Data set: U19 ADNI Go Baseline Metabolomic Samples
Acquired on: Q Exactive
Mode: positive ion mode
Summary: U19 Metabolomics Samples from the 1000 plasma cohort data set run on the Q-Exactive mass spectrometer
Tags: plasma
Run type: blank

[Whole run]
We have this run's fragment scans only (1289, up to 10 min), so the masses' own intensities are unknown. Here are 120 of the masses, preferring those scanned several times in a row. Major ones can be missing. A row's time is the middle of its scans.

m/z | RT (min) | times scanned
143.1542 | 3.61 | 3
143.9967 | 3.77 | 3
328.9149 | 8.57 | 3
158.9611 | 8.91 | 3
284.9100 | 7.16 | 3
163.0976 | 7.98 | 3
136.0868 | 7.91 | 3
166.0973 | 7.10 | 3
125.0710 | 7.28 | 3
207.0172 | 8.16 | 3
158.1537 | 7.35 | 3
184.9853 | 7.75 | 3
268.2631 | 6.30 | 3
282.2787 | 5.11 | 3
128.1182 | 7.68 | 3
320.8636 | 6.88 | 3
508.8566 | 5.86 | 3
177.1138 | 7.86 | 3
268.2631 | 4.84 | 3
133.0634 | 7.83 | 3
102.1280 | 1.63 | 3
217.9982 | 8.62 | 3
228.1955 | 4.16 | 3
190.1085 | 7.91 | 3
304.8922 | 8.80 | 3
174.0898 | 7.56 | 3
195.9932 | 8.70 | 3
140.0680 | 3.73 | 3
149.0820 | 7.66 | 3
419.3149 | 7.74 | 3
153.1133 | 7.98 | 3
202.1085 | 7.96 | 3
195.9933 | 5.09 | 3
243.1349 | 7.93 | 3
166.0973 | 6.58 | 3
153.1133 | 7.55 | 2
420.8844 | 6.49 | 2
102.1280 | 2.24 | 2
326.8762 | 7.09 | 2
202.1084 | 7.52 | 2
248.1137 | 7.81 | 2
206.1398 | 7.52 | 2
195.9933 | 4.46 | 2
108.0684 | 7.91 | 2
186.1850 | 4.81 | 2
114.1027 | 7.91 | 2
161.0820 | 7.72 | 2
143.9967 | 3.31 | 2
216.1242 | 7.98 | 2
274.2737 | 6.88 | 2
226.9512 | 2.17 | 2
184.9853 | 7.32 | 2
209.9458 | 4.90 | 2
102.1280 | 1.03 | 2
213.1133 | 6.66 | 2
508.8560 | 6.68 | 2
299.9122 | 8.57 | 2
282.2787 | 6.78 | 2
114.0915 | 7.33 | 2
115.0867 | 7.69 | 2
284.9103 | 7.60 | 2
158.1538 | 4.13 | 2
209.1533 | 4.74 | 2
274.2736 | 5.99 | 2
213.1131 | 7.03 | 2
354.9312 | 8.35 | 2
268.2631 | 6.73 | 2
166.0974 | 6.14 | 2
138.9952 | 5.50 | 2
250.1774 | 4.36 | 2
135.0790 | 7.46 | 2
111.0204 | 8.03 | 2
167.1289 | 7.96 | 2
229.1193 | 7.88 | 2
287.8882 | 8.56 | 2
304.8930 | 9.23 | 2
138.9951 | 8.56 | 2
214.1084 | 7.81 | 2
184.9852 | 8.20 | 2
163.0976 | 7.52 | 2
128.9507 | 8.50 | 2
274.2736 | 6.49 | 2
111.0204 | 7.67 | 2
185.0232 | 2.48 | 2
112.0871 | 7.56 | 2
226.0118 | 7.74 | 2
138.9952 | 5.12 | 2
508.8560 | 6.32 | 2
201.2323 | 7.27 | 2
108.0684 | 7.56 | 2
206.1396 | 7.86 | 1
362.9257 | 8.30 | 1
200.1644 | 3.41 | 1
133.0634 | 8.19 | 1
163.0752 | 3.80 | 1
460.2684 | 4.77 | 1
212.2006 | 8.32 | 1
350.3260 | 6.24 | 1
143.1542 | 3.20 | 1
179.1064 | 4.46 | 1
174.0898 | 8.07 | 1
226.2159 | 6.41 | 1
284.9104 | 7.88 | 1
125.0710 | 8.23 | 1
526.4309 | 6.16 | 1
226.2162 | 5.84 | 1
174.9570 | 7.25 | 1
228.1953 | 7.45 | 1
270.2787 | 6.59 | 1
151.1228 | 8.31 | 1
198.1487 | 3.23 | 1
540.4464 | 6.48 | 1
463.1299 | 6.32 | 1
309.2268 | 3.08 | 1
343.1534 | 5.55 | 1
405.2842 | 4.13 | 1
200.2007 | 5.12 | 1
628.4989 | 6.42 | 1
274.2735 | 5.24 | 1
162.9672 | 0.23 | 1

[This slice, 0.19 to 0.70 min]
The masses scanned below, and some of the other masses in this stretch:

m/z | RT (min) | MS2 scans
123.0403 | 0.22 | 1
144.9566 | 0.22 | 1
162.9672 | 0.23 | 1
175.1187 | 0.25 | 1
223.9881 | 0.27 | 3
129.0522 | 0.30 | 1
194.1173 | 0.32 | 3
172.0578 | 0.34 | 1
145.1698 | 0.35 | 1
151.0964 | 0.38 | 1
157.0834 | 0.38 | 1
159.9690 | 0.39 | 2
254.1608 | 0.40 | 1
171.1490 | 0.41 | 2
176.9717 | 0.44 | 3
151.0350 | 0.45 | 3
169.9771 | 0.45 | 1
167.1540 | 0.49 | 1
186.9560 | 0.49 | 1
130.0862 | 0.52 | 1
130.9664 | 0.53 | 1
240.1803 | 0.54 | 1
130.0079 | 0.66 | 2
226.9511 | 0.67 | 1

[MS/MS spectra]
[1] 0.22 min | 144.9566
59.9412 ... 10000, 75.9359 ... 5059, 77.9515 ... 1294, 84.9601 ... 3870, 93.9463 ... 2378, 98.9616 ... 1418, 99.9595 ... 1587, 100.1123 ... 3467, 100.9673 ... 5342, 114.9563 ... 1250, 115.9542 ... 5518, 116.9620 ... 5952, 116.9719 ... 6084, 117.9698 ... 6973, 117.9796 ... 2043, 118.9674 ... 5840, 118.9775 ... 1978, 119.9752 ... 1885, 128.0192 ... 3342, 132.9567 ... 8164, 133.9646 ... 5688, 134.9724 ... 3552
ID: Likely inorganic or metal-containing ion. (p = 0.80)

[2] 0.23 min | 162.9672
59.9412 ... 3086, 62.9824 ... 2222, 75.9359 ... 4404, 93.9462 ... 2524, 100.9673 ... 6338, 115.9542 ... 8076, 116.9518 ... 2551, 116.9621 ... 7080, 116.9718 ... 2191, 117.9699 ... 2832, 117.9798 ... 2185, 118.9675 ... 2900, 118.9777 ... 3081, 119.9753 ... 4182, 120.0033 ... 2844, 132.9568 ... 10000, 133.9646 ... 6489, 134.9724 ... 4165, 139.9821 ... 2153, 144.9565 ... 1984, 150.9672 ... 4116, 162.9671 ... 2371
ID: Likely inorganic or metal-containing ion. (p = 0.80)

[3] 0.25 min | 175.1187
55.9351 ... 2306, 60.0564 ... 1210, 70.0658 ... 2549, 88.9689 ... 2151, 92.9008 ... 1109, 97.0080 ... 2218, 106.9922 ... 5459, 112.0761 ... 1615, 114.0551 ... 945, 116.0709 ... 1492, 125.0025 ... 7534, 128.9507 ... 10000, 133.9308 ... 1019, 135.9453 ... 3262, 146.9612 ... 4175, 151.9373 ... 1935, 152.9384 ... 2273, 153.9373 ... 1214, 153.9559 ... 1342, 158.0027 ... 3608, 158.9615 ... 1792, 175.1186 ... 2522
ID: Ion formula probably C6H15N4O2+. Some main peaks are unassigned, so the spectrum may be mixed.

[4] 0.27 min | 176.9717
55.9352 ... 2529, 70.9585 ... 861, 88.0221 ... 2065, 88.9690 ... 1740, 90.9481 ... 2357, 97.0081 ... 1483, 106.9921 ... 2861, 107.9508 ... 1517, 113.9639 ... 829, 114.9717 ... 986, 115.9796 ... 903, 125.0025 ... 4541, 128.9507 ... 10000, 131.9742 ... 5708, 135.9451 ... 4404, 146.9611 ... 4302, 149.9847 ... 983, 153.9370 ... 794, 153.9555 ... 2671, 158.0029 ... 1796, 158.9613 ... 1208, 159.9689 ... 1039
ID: Likely inorganic or metal-containing ion. (p = 0.80)

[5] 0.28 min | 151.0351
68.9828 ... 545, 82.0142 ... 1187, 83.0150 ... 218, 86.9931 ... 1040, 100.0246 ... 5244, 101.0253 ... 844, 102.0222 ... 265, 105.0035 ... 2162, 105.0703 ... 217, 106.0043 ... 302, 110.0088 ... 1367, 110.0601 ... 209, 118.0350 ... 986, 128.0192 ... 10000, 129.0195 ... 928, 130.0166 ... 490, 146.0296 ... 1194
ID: Likely magnesium adduct ion: MgC5H7N2O2+. (p = 0.79)

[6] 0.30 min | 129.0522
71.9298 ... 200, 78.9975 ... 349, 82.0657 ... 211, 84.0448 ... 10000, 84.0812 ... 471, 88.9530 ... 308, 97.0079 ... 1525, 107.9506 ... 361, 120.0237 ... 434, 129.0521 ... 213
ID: Ion formula probably C4H10NaO3+. The call may need more than this one scan. Some main peaks are unassigned, so the spectrum may be mixed.

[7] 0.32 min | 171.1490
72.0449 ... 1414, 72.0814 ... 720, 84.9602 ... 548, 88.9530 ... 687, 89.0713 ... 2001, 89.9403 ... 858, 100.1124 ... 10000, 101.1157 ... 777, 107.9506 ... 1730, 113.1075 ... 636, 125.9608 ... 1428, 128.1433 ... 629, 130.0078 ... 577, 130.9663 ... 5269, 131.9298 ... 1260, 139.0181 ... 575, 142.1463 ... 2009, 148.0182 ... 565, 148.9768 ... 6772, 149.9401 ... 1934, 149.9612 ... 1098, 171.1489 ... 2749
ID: C9H19N2O+; most likely C9H18N2O as [M+H]+. No structure assigned. Some main peaks are unassigned, so the spectrum may be mixed.

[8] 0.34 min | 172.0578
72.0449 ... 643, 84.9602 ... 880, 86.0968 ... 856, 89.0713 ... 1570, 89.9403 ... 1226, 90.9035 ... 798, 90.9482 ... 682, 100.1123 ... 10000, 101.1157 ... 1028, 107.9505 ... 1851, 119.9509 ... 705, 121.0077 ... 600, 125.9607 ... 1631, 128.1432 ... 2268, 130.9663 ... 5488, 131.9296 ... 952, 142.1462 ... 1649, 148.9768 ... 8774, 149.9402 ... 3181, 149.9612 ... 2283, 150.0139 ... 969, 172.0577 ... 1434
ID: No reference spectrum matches. No formula scored well. Small ions: 72.0449 C3H6NO+.

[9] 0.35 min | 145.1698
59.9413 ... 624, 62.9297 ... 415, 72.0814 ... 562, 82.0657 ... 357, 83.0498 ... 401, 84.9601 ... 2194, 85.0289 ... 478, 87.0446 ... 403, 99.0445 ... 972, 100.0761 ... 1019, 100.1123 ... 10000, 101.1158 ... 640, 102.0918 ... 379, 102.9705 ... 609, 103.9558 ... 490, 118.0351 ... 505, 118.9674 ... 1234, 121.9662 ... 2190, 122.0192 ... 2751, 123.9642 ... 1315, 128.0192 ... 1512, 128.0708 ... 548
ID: C8H21N2+; most likely C8H20N2 as [M+H]+. No structure assigned. Some main peaks are unassigned, so the spectrum may be mixed.

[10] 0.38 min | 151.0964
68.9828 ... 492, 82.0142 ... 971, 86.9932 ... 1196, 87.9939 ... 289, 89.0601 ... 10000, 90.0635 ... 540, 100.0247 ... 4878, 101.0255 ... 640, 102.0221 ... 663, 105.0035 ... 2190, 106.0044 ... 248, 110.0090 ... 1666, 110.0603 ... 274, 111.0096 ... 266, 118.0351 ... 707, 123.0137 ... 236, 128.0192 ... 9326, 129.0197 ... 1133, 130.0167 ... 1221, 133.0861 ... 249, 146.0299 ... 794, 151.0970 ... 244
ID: [M+H]+ of C6H14O4, probably Triethylene glycol, OCCOCCOCCO. Some main peaks are unassigned, so the spectrum may be mixed.

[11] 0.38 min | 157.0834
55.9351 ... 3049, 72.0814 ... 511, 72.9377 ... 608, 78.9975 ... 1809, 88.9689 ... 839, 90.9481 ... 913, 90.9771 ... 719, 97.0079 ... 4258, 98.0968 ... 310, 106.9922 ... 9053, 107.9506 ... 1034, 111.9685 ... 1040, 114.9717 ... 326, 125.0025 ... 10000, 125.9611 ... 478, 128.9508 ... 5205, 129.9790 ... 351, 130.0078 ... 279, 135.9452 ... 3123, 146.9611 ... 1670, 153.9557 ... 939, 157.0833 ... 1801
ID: Composition C6H14NaO3+; not identified further. Another ion of the same compound would help confirm this. Some main peaks are unassigned, so the spectrum may be mixed.

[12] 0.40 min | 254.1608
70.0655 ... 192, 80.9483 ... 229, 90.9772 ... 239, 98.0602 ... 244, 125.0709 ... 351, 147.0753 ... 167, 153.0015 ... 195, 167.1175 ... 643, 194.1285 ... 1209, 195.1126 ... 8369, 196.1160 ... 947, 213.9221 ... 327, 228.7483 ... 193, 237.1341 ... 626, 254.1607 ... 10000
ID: Tentatively Verpacamide A, NC(N)=NCCCC1NC(=O)C2CCCN2C1=O or a related isomer (C11H19N5O2, [M+H]+). (p = 0.59).
Assigned peaks: 125.0709: C6H9N2O+ | 167.1175: C9H15N2O+ | 194.1285: C10H16N3O+ | 195.1126: C10H15N2O2+ | 237.1341: C11H17N4O2+ | 254.1607: C11H20N5O2+ precursor

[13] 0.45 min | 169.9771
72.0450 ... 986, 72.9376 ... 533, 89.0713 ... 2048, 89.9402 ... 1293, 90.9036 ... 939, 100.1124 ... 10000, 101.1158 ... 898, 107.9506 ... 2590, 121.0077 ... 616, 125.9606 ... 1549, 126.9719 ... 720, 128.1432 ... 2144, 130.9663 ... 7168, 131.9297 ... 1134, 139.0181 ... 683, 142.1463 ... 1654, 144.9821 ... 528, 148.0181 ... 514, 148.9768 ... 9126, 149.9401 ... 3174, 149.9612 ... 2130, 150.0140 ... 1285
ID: Likely iron adduct ion: FeC4H6N2O2+. (p = 0.97)

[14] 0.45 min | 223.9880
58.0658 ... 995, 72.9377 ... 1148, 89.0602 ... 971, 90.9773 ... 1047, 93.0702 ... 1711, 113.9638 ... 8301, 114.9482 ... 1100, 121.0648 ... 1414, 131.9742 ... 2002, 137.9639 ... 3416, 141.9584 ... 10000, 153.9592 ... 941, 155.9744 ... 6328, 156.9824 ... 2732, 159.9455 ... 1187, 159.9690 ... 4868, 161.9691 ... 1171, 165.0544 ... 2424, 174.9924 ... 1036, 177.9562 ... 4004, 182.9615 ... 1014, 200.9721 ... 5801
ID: Likely inorganic or metal-containing ion. (p = 0.80)

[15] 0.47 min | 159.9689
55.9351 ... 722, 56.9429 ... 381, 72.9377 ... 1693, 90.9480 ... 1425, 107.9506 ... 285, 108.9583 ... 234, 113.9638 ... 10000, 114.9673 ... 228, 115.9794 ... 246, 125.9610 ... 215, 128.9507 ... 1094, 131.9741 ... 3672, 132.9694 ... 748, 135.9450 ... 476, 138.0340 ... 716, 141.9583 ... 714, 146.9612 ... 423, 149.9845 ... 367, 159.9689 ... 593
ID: Likely inorganic or metal-containing ion. (p = 0.80)

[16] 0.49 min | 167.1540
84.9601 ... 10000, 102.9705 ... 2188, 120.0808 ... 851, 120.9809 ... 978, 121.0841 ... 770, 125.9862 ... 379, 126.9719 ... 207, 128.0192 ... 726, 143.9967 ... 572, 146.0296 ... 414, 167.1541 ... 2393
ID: Ion formula probably C10H19N2+. The call may need more than this one scan. Some main peaks are unassigned, so the spectrum may be mixed.

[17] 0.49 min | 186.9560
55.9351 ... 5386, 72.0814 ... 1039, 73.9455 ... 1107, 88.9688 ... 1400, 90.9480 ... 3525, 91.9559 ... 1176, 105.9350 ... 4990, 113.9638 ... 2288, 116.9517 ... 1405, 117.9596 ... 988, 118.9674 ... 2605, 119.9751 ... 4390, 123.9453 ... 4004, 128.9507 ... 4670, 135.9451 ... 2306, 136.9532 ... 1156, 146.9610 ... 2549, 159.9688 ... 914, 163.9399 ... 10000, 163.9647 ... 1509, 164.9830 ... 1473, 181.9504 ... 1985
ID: Likely inorganic or metal-containing ion. (p = 0.80)

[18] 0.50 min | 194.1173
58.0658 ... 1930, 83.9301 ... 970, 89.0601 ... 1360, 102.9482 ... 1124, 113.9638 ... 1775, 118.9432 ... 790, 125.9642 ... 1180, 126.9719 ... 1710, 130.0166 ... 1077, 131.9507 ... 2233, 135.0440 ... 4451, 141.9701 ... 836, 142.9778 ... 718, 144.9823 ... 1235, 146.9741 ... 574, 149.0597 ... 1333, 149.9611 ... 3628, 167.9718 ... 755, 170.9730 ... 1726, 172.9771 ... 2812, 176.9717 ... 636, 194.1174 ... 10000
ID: Composition C11H16NO2+; not identified further. A better scan would help confirm this.

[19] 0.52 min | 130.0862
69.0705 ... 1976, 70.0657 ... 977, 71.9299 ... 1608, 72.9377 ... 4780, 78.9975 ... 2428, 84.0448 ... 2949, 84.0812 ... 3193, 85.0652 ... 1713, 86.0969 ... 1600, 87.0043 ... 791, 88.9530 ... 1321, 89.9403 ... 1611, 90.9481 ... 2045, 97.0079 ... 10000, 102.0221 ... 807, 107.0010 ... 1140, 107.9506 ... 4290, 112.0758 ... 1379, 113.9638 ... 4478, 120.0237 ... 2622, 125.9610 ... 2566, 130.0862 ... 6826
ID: Ion formula probably C6H12NO2+. Some main peaks are unassigned, so the spectrum may be mixed.

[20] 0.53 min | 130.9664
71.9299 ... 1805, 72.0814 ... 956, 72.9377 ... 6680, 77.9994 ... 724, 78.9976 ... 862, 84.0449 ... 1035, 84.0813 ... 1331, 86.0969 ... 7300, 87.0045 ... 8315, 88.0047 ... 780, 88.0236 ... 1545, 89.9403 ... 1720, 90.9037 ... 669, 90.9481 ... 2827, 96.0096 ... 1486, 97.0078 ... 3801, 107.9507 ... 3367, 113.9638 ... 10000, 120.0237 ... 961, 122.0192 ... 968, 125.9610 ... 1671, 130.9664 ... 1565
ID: Likely iron adduct ion: FeC2H5NO2+. (p = 0.97)

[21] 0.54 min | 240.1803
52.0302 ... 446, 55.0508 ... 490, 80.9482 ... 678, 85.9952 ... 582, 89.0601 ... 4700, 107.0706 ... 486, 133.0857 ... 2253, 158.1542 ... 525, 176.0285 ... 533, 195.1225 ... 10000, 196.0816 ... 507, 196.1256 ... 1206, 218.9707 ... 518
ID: [M+NH4]+ of C10H22O5, probably 3,6,9,12-Tetraoxatetradecan-1-ol, CCOCCOCCOCCOCCO. (p = 0.71).
Ranked candidates for C10H22O5 [M+NH4]+: 3,6,9,12-Tetraoxatetradecan-1-ol, CCOCCOCCOCCOCCO, p=71% | something else, p=29%
Assigned peaks: 89.0601: C4H9O2+ | 107.0706: C4H11O3+ from *OCCOCCO | 158.1542: C9H20NO+ | 195.1225: C8H19O5+

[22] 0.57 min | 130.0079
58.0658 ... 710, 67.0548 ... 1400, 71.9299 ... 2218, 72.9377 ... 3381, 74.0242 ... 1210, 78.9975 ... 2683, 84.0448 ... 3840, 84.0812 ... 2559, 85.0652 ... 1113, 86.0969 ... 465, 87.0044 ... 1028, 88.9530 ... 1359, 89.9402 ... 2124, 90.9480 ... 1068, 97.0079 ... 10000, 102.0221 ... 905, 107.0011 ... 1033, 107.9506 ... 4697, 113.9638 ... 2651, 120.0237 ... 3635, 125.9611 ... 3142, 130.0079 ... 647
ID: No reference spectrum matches. No formula scored well.

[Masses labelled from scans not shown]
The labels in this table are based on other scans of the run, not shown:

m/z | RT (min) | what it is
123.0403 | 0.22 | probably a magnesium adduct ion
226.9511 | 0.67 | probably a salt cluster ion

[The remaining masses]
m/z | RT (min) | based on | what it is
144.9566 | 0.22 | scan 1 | probably an inorganic or metal-containing ion
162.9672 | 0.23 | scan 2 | probably an inorganic or metal-containing ion
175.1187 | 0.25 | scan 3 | tentatively C6H15N4O2+ (the spectrum may be mixed)
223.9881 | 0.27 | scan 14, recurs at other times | probably an inorganic or metal-containing ion (perhaps background, or a peak's tail)
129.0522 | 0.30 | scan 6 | tentatively C4H10NaO3+ (the spectrum may be mixed)
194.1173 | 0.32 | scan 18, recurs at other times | probably C11H16NO2+ (perhaps background, or a peak's tail)
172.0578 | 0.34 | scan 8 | unassigned
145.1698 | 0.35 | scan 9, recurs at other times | probably C8H20N2 [M+H]+ (the spectrum may be mixed) (perhaps background, or a peak's tail)
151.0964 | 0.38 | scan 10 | likely Triethylene glycol, C6H14O4 [M+H]+ (the spectrum may be mixed), usually a lab contaminant
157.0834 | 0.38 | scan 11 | probably C6H14NaO3+ (the spectrum may be mixed)
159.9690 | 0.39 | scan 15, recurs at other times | probably an inorganic or metal-containing ion (perhaps background, or a peak's tail)
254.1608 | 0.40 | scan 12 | tentatively Verpacamide A or an isomer, C11H19N5O2 [M+H]+
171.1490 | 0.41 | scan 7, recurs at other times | probably C9H18N2O [M+H]+ (the spectrum may be mixed) (perhaps background, or a peak's tail)
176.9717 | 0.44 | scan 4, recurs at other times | probably an inorganic or metal-containing ion (perhaps background, or a peak's tail)
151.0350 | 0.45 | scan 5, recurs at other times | probably a magnesium adduct ion (perhaps background, or a peak's tail)
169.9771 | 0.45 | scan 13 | probably an iron adduct ion
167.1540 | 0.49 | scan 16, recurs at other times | tentatively C10H19N2+ (the spectrum may be mixed) (perhaps background, or a peak's tail)
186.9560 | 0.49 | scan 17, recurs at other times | probably an inorganic or metal-containing ion (perhaps background, or a peak's tail)
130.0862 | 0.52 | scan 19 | tentatively C6H12NO2+ (the spectrum may be mixed)
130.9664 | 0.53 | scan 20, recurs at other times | probably an iron adduct ion (perhaps background, or a peak's tail)
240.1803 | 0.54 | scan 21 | likely 3,6,9,12-Tetraoxatetradecan-1-ol, C10H22O5 [M+NH4]+, usually a lab contaminant
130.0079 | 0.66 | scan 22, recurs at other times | unassigned (perhaps background, or a peak's tail)